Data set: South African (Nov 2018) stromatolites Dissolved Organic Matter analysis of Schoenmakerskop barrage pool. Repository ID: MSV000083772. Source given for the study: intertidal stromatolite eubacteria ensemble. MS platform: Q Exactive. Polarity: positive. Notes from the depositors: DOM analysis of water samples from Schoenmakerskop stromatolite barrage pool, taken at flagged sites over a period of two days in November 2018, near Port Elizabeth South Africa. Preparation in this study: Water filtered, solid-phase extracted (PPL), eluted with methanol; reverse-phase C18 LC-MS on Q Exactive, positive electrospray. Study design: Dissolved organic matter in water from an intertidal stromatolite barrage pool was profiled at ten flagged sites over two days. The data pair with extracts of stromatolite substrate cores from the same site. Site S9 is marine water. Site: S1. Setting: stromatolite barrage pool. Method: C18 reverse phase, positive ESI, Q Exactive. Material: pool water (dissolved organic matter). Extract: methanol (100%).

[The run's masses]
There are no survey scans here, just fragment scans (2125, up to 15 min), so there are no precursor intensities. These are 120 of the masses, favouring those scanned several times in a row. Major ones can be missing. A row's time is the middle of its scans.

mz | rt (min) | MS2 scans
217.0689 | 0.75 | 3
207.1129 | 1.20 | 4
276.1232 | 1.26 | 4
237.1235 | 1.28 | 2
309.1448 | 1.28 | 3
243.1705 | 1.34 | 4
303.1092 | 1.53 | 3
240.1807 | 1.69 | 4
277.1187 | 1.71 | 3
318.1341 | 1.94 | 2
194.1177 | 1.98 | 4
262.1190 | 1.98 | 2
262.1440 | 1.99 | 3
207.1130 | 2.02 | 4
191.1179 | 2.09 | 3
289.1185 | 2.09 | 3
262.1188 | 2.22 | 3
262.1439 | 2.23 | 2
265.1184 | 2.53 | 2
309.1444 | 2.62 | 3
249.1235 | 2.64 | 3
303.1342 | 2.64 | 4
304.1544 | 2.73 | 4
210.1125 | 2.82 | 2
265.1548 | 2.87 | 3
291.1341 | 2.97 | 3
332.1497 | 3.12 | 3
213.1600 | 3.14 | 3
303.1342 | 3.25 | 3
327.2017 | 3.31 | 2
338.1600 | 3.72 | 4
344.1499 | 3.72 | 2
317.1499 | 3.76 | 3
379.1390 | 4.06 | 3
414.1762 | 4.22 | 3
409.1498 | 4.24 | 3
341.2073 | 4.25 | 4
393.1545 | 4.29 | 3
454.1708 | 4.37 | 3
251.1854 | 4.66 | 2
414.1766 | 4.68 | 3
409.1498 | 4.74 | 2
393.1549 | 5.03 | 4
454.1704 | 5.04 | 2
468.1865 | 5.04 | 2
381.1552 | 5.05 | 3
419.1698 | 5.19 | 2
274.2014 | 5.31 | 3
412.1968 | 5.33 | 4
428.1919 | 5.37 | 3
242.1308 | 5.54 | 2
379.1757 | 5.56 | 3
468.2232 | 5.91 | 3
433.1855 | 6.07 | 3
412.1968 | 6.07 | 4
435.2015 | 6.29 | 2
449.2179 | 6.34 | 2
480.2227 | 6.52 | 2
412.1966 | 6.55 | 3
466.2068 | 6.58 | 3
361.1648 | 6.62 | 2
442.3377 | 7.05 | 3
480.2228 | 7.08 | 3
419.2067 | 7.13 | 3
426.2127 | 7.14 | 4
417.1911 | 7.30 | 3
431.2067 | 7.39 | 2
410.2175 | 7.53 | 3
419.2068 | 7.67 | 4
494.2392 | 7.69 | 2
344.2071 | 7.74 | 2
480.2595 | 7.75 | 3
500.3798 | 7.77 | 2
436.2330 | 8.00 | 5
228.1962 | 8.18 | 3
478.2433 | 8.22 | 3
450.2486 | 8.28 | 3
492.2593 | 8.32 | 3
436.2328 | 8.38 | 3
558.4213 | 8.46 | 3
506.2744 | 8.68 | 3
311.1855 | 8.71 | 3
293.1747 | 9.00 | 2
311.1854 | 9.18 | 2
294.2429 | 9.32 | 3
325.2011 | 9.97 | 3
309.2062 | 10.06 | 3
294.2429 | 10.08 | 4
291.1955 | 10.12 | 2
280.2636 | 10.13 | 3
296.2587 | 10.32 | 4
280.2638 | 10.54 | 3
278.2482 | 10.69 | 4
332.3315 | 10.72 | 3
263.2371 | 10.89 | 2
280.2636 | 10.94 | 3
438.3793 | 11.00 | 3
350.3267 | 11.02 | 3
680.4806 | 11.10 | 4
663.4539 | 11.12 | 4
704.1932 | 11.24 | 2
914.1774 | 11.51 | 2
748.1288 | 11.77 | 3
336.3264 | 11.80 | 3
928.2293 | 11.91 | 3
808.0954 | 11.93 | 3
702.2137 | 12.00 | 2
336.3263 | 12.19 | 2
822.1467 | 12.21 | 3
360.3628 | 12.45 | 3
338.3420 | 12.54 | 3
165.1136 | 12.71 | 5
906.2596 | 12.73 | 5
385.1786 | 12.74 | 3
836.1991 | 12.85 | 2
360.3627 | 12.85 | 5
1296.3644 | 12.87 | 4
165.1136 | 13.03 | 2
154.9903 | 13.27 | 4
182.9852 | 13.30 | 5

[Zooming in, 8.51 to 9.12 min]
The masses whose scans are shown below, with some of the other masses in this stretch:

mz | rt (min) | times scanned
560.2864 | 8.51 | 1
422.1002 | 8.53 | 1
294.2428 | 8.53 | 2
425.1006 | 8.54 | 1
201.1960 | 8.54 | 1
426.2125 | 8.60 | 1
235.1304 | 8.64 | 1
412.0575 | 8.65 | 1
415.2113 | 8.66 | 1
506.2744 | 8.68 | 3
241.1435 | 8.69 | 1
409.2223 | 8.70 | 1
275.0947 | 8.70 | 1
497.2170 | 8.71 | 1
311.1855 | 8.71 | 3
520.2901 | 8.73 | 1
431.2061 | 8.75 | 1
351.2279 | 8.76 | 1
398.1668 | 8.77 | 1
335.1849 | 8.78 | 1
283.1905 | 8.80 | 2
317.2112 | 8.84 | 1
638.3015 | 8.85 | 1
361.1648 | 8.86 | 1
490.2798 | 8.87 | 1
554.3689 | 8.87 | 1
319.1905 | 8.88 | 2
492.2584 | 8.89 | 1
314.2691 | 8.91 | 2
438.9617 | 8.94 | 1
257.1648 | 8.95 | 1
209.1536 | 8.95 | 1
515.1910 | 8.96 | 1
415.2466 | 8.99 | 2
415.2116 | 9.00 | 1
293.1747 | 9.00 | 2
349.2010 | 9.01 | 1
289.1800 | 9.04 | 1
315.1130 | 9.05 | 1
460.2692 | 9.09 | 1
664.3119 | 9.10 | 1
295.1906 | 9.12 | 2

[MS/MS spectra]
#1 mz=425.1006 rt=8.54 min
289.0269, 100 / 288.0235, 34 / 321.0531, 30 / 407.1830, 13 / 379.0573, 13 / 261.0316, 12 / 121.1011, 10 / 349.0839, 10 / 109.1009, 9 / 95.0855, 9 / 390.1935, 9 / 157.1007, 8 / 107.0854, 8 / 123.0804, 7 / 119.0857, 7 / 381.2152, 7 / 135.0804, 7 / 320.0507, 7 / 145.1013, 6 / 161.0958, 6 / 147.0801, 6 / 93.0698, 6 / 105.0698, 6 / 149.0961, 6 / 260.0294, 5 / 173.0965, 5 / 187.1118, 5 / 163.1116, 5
Mass differences fit C2H6O to 379.0573. Low-mass fragments fit 163.1116 C11H15O+, 157.1007 C12H13+, 149.0961 C10H13O+, 145.1013 C11H13+, 135.0804 C9H11O+, 123.0804 C8H11O+, 121.1011 C9H13+, 119.0857 C9H11+, 109.1009 C8H13+, 107.0854 C8H11+, 105.0698 C8H9+, 95.0855 C7H11+, 93.0698 C7H9+. No formula scored well. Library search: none.

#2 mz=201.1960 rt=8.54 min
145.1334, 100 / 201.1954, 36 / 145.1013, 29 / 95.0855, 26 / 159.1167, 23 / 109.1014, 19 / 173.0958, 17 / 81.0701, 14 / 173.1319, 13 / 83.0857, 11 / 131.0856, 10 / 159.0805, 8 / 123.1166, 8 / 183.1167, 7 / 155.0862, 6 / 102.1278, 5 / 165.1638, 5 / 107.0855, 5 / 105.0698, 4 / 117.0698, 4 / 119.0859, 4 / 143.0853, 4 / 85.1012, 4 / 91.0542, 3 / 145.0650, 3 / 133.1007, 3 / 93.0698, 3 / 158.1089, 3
Mass differences fit C4H8 to 145.1334. Low-mass fragments fit 145.1334 C7H17N2O+, 102.1278 C6H16N+, 83.0857 C6H11+. Ranked ion formulas (unconfirmed): C11H25N2O+, score 0.16. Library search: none.

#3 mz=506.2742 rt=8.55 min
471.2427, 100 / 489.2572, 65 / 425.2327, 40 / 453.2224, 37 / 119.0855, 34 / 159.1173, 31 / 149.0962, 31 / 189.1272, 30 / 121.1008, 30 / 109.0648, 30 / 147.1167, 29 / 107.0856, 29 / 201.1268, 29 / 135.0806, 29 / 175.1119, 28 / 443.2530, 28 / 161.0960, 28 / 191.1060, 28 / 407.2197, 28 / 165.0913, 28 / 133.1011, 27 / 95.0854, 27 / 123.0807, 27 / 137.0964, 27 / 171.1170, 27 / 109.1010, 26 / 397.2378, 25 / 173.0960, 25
Tentative composition C27H40NO8+. Confidence 0.59.
Peak formulas, by exact mass:
- 425.2327: C26H33O5+
- 397.2378: C25H33O4+
- 201.1268: C14H17O+
- 191.1060: C12H15O2+
- 189.1272: C13H17O+
- 175.1119: C12H15O+
- 173.0960: C12H13O+
- 171.1170: C13H15+
- 165.0913: C10H13O2+
- 161.0960: C11H13O+
- 159.1173: C12H15+
- 149.0962: C10H13O+
- 147.1167: C11H15+
- 137.0964: C9H13O+
- 135.0806: C9H11O+
- 133.1011: C10H13+
- 123.0807: C8H11O+
- 121.1008: C9H13+
- 119.0855: C9H11+
- 109.1010: C8H13+
- 109.0648: C7H9O+
- 107.0856: C8H11+
- 95.0854: C7H11+

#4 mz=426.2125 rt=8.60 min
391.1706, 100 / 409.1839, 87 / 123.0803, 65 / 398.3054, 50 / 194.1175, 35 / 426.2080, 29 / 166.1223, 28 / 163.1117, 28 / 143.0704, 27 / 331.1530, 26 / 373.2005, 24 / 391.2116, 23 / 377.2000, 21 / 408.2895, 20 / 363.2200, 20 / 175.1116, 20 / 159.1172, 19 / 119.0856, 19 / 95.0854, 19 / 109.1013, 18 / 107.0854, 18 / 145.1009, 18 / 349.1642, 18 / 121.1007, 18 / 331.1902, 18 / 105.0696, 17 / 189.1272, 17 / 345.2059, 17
Tentative composition C21H32NO8+. Confidence 0.65.
Peak formulas, by exact mass:
- 426.2080: C21H32NO8+ (precursor)
- 349.1642: C19H25O6+ (C2H7NO2 lost)
- 331.1902: C20H27O4+ (CH5NO4 lost)
- 331.1530: C19H23O5+
- 194.1175: C11H16NO2+
- 189.1272: C13H17O+
- 175.1116: C12H15O+
- 166.1223: C10H16NO+
- 163.1117: C11H15O+
- 159.1172: C12H15+
- 145.1009: C11H13+
- 143.0704: C7H11O3+
- 123.0803: C8H11O+
- 121.1007: C9H13+
- 119.0856: C9H11+
- 109.1013: C8H13+
- 107.0854: C8H11+
- 105.0696: C8H9+
- 95.0854: C7H11+

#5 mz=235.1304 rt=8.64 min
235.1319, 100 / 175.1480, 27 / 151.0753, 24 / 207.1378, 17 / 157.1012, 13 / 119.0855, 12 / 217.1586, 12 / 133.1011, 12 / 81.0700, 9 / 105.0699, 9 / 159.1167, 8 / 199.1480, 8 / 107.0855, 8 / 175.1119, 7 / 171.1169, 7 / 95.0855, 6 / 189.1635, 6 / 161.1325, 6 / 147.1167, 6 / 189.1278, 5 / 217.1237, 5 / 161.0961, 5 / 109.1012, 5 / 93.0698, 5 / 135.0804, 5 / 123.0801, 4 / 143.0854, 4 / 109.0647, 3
Tentative composition C12H20NaO3+. Confidence 0.78.
Peak formulas, by exact mass:
- 235.1319: C12H20NaO3+ (precursor)
- 175.1119: C12H15O+
- 161.1325: C12H17+
- 161.0961: C11H13O+
- 159.1167: C12H15+
- 157.1012: C12H13+
- 151.0753: C9H11O2+
- 147.1167: C11H15+
- 143.0854: C11H11+
- 135.0804: C9H11O+
- 133.1011: C10H13+
- 123.0801: C8H11O+
- 119.0855: C9H11+
- 109.1012: C8H13+
- 109.0647: C7H9O+
- 107.0855: C8H11+
- 105.0699: C8H9+
- 95.0855: C7H11+
- 93.0698: C7H9+
- 81.0700: C6H9+

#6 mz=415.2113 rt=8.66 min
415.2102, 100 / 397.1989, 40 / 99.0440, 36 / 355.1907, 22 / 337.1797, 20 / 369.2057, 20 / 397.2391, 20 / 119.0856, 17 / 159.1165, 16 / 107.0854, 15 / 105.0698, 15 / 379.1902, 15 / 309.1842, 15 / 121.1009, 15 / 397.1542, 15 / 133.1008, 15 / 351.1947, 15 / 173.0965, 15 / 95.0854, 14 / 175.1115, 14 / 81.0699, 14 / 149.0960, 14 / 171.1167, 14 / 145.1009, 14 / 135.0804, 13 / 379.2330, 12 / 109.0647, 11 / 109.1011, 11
Ion C24H31O6+, likely [M+H]+ of C24H30O6; structure open. Confidence 0.84.
Ranked candidates for C24H30O6 [M+H]+:
- 0.26 CC(=O)C1CC(=O)C2(C)C1(C)CC(=O)C13OC21C(=O)CC1C(C)(C)C(=O)CCC13C
- 0.03 C=C1CC2C3(C)CCC(=O)C(C)(C)C3C(=O)C(=O)C2(C)C2C(=O)OC(C)C(=O)C12C (in silico)
- 0.71 something else
Peak formulas, by exact mass:
- 415.2102: C24H31O6+ (precursor)
- 379.1902: C24H27O4+ (2 H2O lost)
- 369.2057: C23H29O4+ (CH2O2 lost)
- 355.1907: C22H27O4+ (C2H4O2 lost)
- 351.1947: C23H27O3+ (CH2O2 + H2O lost)
- 337.1797: C22H25O3+ (C2H6O3 lost)
- 309.1842: C21H25O2+
- 175.1115: C12H15O+
- 173.0965: C12H13O+
- 171.1167: C13H15+
- 159.1165: C12H15+
- 149.0960: C10H13O+
- 145.1009: C11H13+
- 135.0804: C9H11O+
- 133.1008: C10H13+
- 121.1009: C9H13+
- 119.0856: C9H11+
- 109.1011: C8H13+
- 109.0647: C7H9O+
- 107.0854: C8H11+
- 105.0698: C8H9+
- 99.0440: C5H7O2+
- 95.0854: C7H11+
- 81.0699: C6H9+

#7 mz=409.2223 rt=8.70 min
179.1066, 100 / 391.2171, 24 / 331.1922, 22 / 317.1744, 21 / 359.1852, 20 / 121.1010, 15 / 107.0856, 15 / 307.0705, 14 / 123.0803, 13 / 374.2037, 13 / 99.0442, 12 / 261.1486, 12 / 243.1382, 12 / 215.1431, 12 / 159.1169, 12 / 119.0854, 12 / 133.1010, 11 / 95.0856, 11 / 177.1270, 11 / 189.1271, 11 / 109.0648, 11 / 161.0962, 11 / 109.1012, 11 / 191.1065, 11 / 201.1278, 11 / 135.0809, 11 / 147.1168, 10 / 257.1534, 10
Ion C22H33O7+, likely [M+H]+ of C22H32O7; structure open. Confidence 0.79.
Peak formulas, by exact mass:
- 359.1852: C21H27O5+
- 317.1744: C19H25O4+ (C3H8O3 lost)
- 261.1486: C16H21O3+
- 257.1534: C17H21O2+
- 243.1382: C16H19O2+
- 215.1431: C15H19O+
- 201.1278: C14H17O+
- 191.1065: C12H15O2+
- 189.1271: C13H17O+
- 179.1066: C11H15O2+
- 177.1270: C12H17O+
- 161.0962: C11H13O+
- 159.1169: C12H15+
- 147.1168: C11H15+
- 135.0809: C9H11O+
- 133.1010: C10H13+
- 123.0803: C8H11O+
- 121.1010: C9H13+
- 119.0854: C9H11+
- 109.1012: C8H13+
- 109.0648: C7H9O+
- 107.0856: C8H11+
- 99.0442: C5H7O2+
- 95.0856: C7H11+

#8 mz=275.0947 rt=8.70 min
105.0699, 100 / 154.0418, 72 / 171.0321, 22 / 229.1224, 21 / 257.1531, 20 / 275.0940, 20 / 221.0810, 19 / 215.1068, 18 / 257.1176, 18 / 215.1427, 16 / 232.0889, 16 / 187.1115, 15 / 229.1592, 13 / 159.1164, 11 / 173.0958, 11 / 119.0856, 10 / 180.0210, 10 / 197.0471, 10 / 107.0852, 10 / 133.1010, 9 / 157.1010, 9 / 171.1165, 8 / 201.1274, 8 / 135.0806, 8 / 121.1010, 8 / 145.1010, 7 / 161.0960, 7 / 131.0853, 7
Reads as calcium adduct ion (CaC12H17N3O2+). Confidence 0.54.

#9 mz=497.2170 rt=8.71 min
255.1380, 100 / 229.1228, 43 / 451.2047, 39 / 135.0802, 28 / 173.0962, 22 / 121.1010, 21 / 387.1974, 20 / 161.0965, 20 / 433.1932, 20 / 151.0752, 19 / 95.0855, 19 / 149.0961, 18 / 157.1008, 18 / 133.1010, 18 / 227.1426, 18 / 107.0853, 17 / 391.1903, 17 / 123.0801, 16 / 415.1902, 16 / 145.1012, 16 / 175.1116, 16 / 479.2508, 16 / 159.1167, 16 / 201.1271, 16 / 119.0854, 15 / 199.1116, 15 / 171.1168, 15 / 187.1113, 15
Ion C26H34NaO8+, likely [M+Na]+ of C26H34O8; structure open. This ion alone may not settle the call. Confidence 0.70.
Peak formulas, by exact mass:
- 391.1903: C25H27O4+
- 255.1380: C17H19O2+
- 229.1228: C15H17O2+
- 227.1426: C16H19O+
- 201.1271: C14H17O+
- 199.1116: C14H15O+
- 187.1113: C13H15O+
- 175.1116: C12H15O+
- 173.0962: C12H13O+
- 171.1168: C13H15+
- 161.0965: C11H13O+
- 159.1167: C12H15+
- 157.1008: C12H13+
- 151.0752: C9H11O2+
- 149.0961: C10H13O+
- 145.1012: C11H13+
- 135.0802: C9H11O+
- 133.1010: C10H13+
- 123.0801: C8H11O+
- 121.1010: C9H13+
- 119.0854: C9H11+
- 107.0853: C8H11+
- 95.0855: C7H11+

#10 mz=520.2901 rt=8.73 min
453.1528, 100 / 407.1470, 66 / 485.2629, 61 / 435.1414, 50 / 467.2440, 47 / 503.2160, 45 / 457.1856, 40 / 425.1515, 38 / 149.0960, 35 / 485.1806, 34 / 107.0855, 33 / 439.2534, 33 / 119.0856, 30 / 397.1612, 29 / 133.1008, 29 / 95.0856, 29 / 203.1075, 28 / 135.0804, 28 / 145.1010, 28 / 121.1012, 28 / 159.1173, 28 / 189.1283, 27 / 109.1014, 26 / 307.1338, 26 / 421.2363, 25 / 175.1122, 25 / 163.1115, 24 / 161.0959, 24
Ion C28H42NO8+, likely [M+NH4]+ of C28H38O8; structure open. This scan alone may not settle the call. Confidence 0.91.
Peak formulas, by exact mass:
- 467.2440: C28H35O6+ (2 H2O + NH3 lost)
- 421.2363: C27H33O4+
- 203.1075: C13H15O2+
- 189.1283: C13H17O+
- 175.1122: C12H15O+
- 163.1115: C11H15O+
- 161.0959: C11H13O+
- 159.1173: C12H15+
- 149.0960: C10H13O+
- 145.1010: C11H13+
- 135.0804: C9H11O+
- 133.1008: C10H13+
- 121.1012: C9H13+
- 119.0856: C9H11+
- 109.1014: C8H13+
- 107.0855: C8H11+
- 95.0856: C7H11+

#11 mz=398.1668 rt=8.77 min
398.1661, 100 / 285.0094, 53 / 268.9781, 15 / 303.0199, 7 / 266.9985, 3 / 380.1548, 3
Likely siloxane background ion. Confidence 0.95.

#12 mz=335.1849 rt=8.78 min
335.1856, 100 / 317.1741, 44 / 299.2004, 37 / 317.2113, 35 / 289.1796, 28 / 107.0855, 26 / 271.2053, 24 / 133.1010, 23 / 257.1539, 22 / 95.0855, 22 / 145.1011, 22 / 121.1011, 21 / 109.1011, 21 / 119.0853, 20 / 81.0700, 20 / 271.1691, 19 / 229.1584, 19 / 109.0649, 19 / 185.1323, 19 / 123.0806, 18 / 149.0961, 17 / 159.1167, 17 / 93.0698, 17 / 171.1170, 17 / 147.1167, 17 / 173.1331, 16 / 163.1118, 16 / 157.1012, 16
Tentative composition C19H27O5+. Confidence 0.84.
Peak formulas, by exact mass:
- 335.1856: C19H27O5+ (precursor)
- 317.1741: C19H25O4+ (H2O lost)
- 289.1796: C18H25O3+ (CH2O2 lost)
- 271.1691: C18H23O2+ (CH2O2 + H2O lost)
- 257.1539: C17H21O2+ (C2H6O3 lost)
- 229.1584: C16H21O+
- 185.1323: C14H17+
- 173.1331: C13H17+
- 171.1170: C13H15+
- 163.1118: C11H15O+
- 159.1167: C12H15+
- 157.1012: C12H13+
- 149.0961: C10H13O+
- 147.1167: C11H15+
- 145.1011: C11H13+
- 133.1010: C10H13+
- 123.0806: C8H11O+
- 121.1011: C9H13+
- 119.0853: C9H11+
- 109.1011: C8H13+
- 109.0649: C7H9O+
- 107.0855: C8H11+
- 95.0855: C7H11+
- 93.0698: C7H9+
- 81.0700: C6H9+

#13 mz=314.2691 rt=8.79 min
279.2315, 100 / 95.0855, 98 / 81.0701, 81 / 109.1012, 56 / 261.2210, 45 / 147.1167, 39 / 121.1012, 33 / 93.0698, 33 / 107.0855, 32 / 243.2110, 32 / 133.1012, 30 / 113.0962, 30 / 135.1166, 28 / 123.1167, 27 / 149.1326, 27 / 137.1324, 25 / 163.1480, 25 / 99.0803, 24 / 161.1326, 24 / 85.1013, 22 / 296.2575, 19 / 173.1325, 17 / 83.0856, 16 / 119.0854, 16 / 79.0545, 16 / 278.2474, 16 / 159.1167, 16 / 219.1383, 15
Ion C18H36NO3+, likely [M+NH4]+ of C18H32O3; structure open. Confidence 0.95.
Peak formulas, by exact mass:
- 296.2575: C18H34NO2+ (H2O lost)
- 279.2315: C18H31O2+ (H2O + NH3 lost)
- 278.2474: C18H32NO+ (2 H2O lost)
- 261.2210: C18H29O+ (2 H2O + NH3 lost)
- 243.2110: C18H27+
- 163.1480: C12H19+
- 161.1326: C12H17+
- 159.1167: C12H15+
- 149.1326: C11H17+
- 147.1167: C11H15+
- 137.1324: C10H17+
- 135.1166: C10H15+
- 133.1012: C10H13+
- 123.1167: C9H15+
- 121.1012: C9H13+
- 119.0854: C9H11+
- 113.0962: C7H13O+
- 109.1012: C8H13+
- 107.0855: C8H11+
- 99.0803: C6H11O+
- 95.0855: C7H11+
- 93.0698: C7H9+
- 85.1013: C6H13+
- 83.0856: C6H11+
- 81.0701: C6H9+
- 79.0545: C6H7+

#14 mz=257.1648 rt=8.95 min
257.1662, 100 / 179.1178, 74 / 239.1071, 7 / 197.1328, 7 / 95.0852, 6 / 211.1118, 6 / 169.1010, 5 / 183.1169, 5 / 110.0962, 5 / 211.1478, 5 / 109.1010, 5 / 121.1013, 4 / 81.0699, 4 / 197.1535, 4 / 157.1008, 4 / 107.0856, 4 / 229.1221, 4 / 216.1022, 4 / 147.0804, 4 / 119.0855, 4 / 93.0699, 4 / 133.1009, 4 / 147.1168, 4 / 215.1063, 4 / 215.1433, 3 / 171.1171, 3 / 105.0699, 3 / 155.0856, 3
Mass differences fit C6H6 to 179.1178. Ranked ion formulas (unconfirmed): C16H21N2O+, score 0.65. Top candidate: [M+H]+ of C16H20N2O. Under C16H21N2O+: fragments: 215.1433 C15H19O+, 211.1118 C15H15O+, 197.1328 C15H17+, 183.1169 C14H15+, 179.1178 C10H15N2O+, 171.1171 C13H15+, 169.1010 C13H13+, 157.1008 C12H13+, 155.0856 C12H11+, 147.1168 C11H15+, 147.0804 C10H11O+, 133.1009 C10H13+, 121.1013 C9H13+, 119.0855 C9H11+, 110.0962 C7H12N+, 109.1010 C8H13+, 107.0856 C8H11+, 105.0699 C8H9+, 95.0852 C7H11+, 93.0699 C7H9+, 81.0699 C6H9+. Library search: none.

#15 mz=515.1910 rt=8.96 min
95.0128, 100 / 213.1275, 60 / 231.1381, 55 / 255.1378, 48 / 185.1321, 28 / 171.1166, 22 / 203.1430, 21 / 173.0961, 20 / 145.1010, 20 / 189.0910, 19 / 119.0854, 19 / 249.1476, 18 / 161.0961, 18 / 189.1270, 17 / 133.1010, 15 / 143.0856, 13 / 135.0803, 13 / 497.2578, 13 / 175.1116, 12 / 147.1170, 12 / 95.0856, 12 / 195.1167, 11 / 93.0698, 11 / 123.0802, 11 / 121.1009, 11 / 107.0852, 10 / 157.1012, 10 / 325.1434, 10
Ion C27H31O10+, likely [M+H]+ of C27H30O10; structure open. Confidence 0.76.
Peak formulas, by exact mass:
- 325.1434: C20H21O4+
- 255.1378: C17H19O2+
- 249.1476: C15H21O3+
- 231.1381: C15H19O2+
- 213.1275: C15H17O+
- 203.1430: C14H19O+
- 195.1167: C15H15+
- 189.1270: C13H17O+
- 189.0910: C12H13O2+
- 185.1321: C14H17+
- 175.1116: C12H15O+
- 173.0961: C12H13O+
- 171.1166: C13H15+
- 161.0961: C11H13O+
- 157.1012: C12H13+
- 147.1170: C11H15+
- 145.1010: C11H13+
- 143.0856: C11H11+
- 135.0803: C9H11O+
- 133.1010: C10H13+
- 123.0802: C8H11O+
- 121.1009: C9H13+
- 119.0854: C9H11+
- 107.0852: C8H11+
- 95.0856: C7H11+
- 95.0128: C5H3O2+
- 93.0698: C7H9+

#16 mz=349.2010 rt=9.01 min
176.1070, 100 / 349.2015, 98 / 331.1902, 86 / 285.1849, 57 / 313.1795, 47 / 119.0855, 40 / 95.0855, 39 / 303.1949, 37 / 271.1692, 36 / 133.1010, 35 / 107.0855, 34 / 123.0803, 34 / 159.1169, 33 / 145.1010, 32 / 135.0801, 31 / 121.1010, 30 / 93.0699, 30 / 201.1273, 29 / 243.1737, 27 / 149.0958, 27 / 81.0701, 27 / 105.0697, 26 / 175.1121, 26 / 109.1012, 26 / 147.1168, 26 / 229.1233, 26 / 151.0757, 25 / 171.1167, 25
Ion C20H29O5+, likely [M+H]+ of C20H28O5; structure open. Confidence 0.87.
Peak formulas, by exact mass:
- 349.2015: C20H29O5+ (precursor)
- 331.1902: C20H27O4+ (H2O lost)
- 313.1795: C20H25O3+ (2 H2O lost)
- 303.1949: C19H27O3+ (CH2O2 lost)
- 285.1849: C19H25O2+ (CH2O2 + H2O lost)
- 271.1692: C18H23O2+ (C2H6O3 lost)
- 243.1737: C17H23O+
- 229.1233: C15H17O2+
- 201.1273: C14H17O+
- 175.1121: C12H15O+
- 171.1167: C13H15+
- 159.1169: C12H15+
- 151.0757: C9H11O2+
- 149.0958: C10H13O+
- 147.1168: C11H15+
- 145.1010: C11H13+
- 135.0801: C9H11O+
- 133.1010: C10H13+
- 123.0803: C8H11O+
- 121.1010: C9H13+
- 119.0855: C9H11+
- 109.1012: C8H13+
- 107.0855: C8H11+
- 105.0697: C8H9+
- 95.0855: C7H11+
- 93.0699: C7H9+
- 81.0701: C6H9+

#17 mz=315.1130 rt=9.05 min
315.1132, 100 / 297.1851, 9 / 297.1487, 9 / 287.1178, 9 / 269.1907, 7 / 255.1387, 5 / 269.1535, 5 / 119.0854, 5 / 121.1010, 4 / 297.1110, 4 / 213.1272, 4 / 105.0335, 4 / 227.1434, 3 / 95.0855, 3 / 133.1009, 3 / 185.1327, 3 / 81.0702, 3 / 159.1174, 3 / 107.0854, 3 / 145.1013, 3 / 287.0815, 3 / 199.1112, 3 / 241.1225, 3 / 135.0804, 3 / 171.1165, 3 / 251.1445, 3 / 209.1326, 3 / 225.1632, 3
Mass differences fit CO to 287.1178, C2H4 to 287.0815. Low-mass fragments fit 171.1165 C13H15+, 145.1013 C11H13+, 135.0804 C9H11O+, 133.1009 C10H13+, 121.1010 C9H13+, 119.0854 C9H11+, 107.0854 C8H11+, 95.0855 C7H11+, 81.0702 C6H9+. No formula scored well. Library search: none.

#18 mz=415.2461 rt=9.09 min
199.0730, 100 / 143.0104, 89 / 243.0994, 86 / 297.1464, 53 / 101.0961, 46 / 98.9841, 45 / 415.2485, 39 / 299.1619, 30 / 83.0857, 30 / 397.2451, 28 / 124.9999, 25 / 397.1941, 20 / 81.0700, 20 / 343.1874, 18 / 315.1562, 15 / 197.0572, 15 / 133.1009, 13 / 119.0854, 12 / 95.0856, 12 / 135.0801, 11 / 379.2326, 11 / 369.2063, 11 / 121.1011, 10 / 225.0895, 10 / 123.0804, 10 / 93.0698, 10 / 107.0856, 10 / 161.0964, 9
[M+H]+ of C18H39O8P; best candidate, uncertain: bis(2-butoxyethyl) 2-(3-hydroxybutoxy)ethyl phosphate, CCCCOCCOP(=O)(OCCOCCCC)OCCOCCC(C)O. Confidence 0.56.
Ranked candidates for C18H39O8P [M+H]+:
- 0.56 bis(2-butoxyethyl) 2-(3-hydroxybutoxy)ethyl phosphate, CCCCOCCOP(=O)(OCCOCCCC)OCCOCCC(C)O
- 0.10 bis(2-butoxyethyl) 2-(4-hydroxybutoxy)ethyl phosphate, CCCCOCCOP(=O)(OCCOCCCC)OCCOCCCCO
- 0.05 bis(2-butoxyethyl) 2-(1-hydroxybutoxy)ethyl phosphate, CCCCOCCOP(=O)(OCCOCCCC)OCCOC(O)CCC
- 0.04 bis(2-butoxyethyl) 2-(2-hydroxybutoxy)ethyl phosphate, CCCCOCCOP(=O)(OCCOCCCC)OCCOCC(O)CC (in silico)
- 0.25 something else
Peak formulas, by exact mass:
- 415.2485: C18H40O8P+ (precursor)
- 343.1874: C14H32O7P+ (C4H8O lost)
- 315.1562: C12H28O7P+
- 299.1619: C12H28O6P+
- 297.1464: C12H26O6P+
- 243.0994: C8H20O6P+
- 225.0895: C8H18O5P+
- 199.0730: C6H16O5P+
- 197.0572: C6H14O5P+
- 161.0964: C11H13O+
- 143.0104: C2H8O5P+
- 135.0801: C9H11O+
- 133.1009: C10H13+
- 124.9999: C2H6O4P+
- 123.0804: C8H11O+
- 121.1011: C9H13+
- 119.0854: C9H11+
- 107.0856: C8H11+
- 101.0961: C6H13O+
- 98.9841: H4O4P+
- 95.0856: C7H11+
- 93.0698: C7H9+
- 83.0857: C6H11+
- 81.0700: C6H9+

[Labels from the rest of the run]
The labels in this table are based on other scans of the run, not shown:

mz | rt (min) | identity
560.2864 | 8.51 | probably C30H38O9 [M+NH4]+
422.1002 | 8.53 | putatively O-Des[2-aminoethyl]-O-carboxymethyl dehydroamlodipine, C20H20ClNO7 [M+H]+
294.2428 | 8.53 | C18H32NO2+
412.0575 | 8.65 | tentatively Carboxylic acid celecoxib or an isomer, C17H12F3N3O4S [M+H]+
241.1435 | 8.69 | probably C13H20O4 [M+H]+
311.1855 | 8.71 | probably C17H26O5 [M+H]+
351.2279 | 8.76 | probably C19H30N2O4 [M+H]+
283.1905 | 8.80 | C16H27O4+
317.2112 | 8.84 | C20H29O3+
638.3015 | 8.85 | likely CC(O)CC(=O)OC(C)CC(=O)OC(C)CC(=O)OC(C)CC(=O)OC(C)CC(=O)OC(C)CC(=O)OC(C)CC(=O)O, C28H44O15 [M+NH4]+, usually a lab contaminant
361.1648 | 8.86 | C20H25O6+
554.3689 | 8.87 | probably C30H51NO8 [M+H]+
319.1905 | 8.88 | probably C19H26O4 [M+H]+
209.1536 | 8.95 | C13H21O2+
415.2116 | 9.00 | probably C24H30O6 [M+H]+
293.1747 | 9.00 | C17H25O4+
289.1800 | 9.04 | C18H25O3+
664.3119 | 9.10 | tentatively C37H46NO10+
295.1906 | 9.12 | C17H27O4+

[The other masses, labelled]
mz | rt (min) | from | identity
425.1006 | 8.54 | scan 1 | no label
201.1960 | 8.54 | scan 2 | no label
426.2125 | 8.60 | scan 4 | tentatively C21H32NO8+
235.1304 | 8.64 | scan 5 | tentatively C12H20NaO3+
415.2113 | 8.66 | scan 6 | probably C24H30O6 [M+H]+
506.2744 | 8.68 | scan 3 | tentatively C27H40NO8+
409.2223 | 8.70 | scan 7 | probably C22H32O7 [M+H]+
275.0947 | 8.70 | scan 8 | probably a calcium adduct ion
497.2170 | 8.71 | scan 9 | probably C26H34O8 [M+Na]+
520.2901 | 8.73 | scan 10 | probably C28H38O8 [M+NH4]+
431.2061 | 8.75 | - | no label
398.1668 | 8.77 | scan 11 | probably a siloxane background ion
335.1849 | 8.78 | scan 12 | tentatively C19H27O5+
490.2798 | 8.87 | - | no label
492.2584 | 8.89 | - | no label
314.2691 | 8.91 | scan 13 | probably C18H32O3 [M+NH4]+
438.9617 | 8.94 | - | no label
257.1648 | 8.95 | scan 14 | no label
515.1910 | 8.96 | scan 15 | probably C27H30O10 [M+H]+
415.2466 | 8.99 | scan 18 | tentatively bis(2-butoxyethyl) 2-(3-hydroxybutoxy)ethyl phosphate, C18H39O8P [M+H]+, usually a lab contaminant
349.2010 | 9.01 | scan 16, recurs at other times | probably C20H28O5 [M+H]+ (perhaps background, or a peak's tail)
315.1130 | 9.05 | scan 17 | no label
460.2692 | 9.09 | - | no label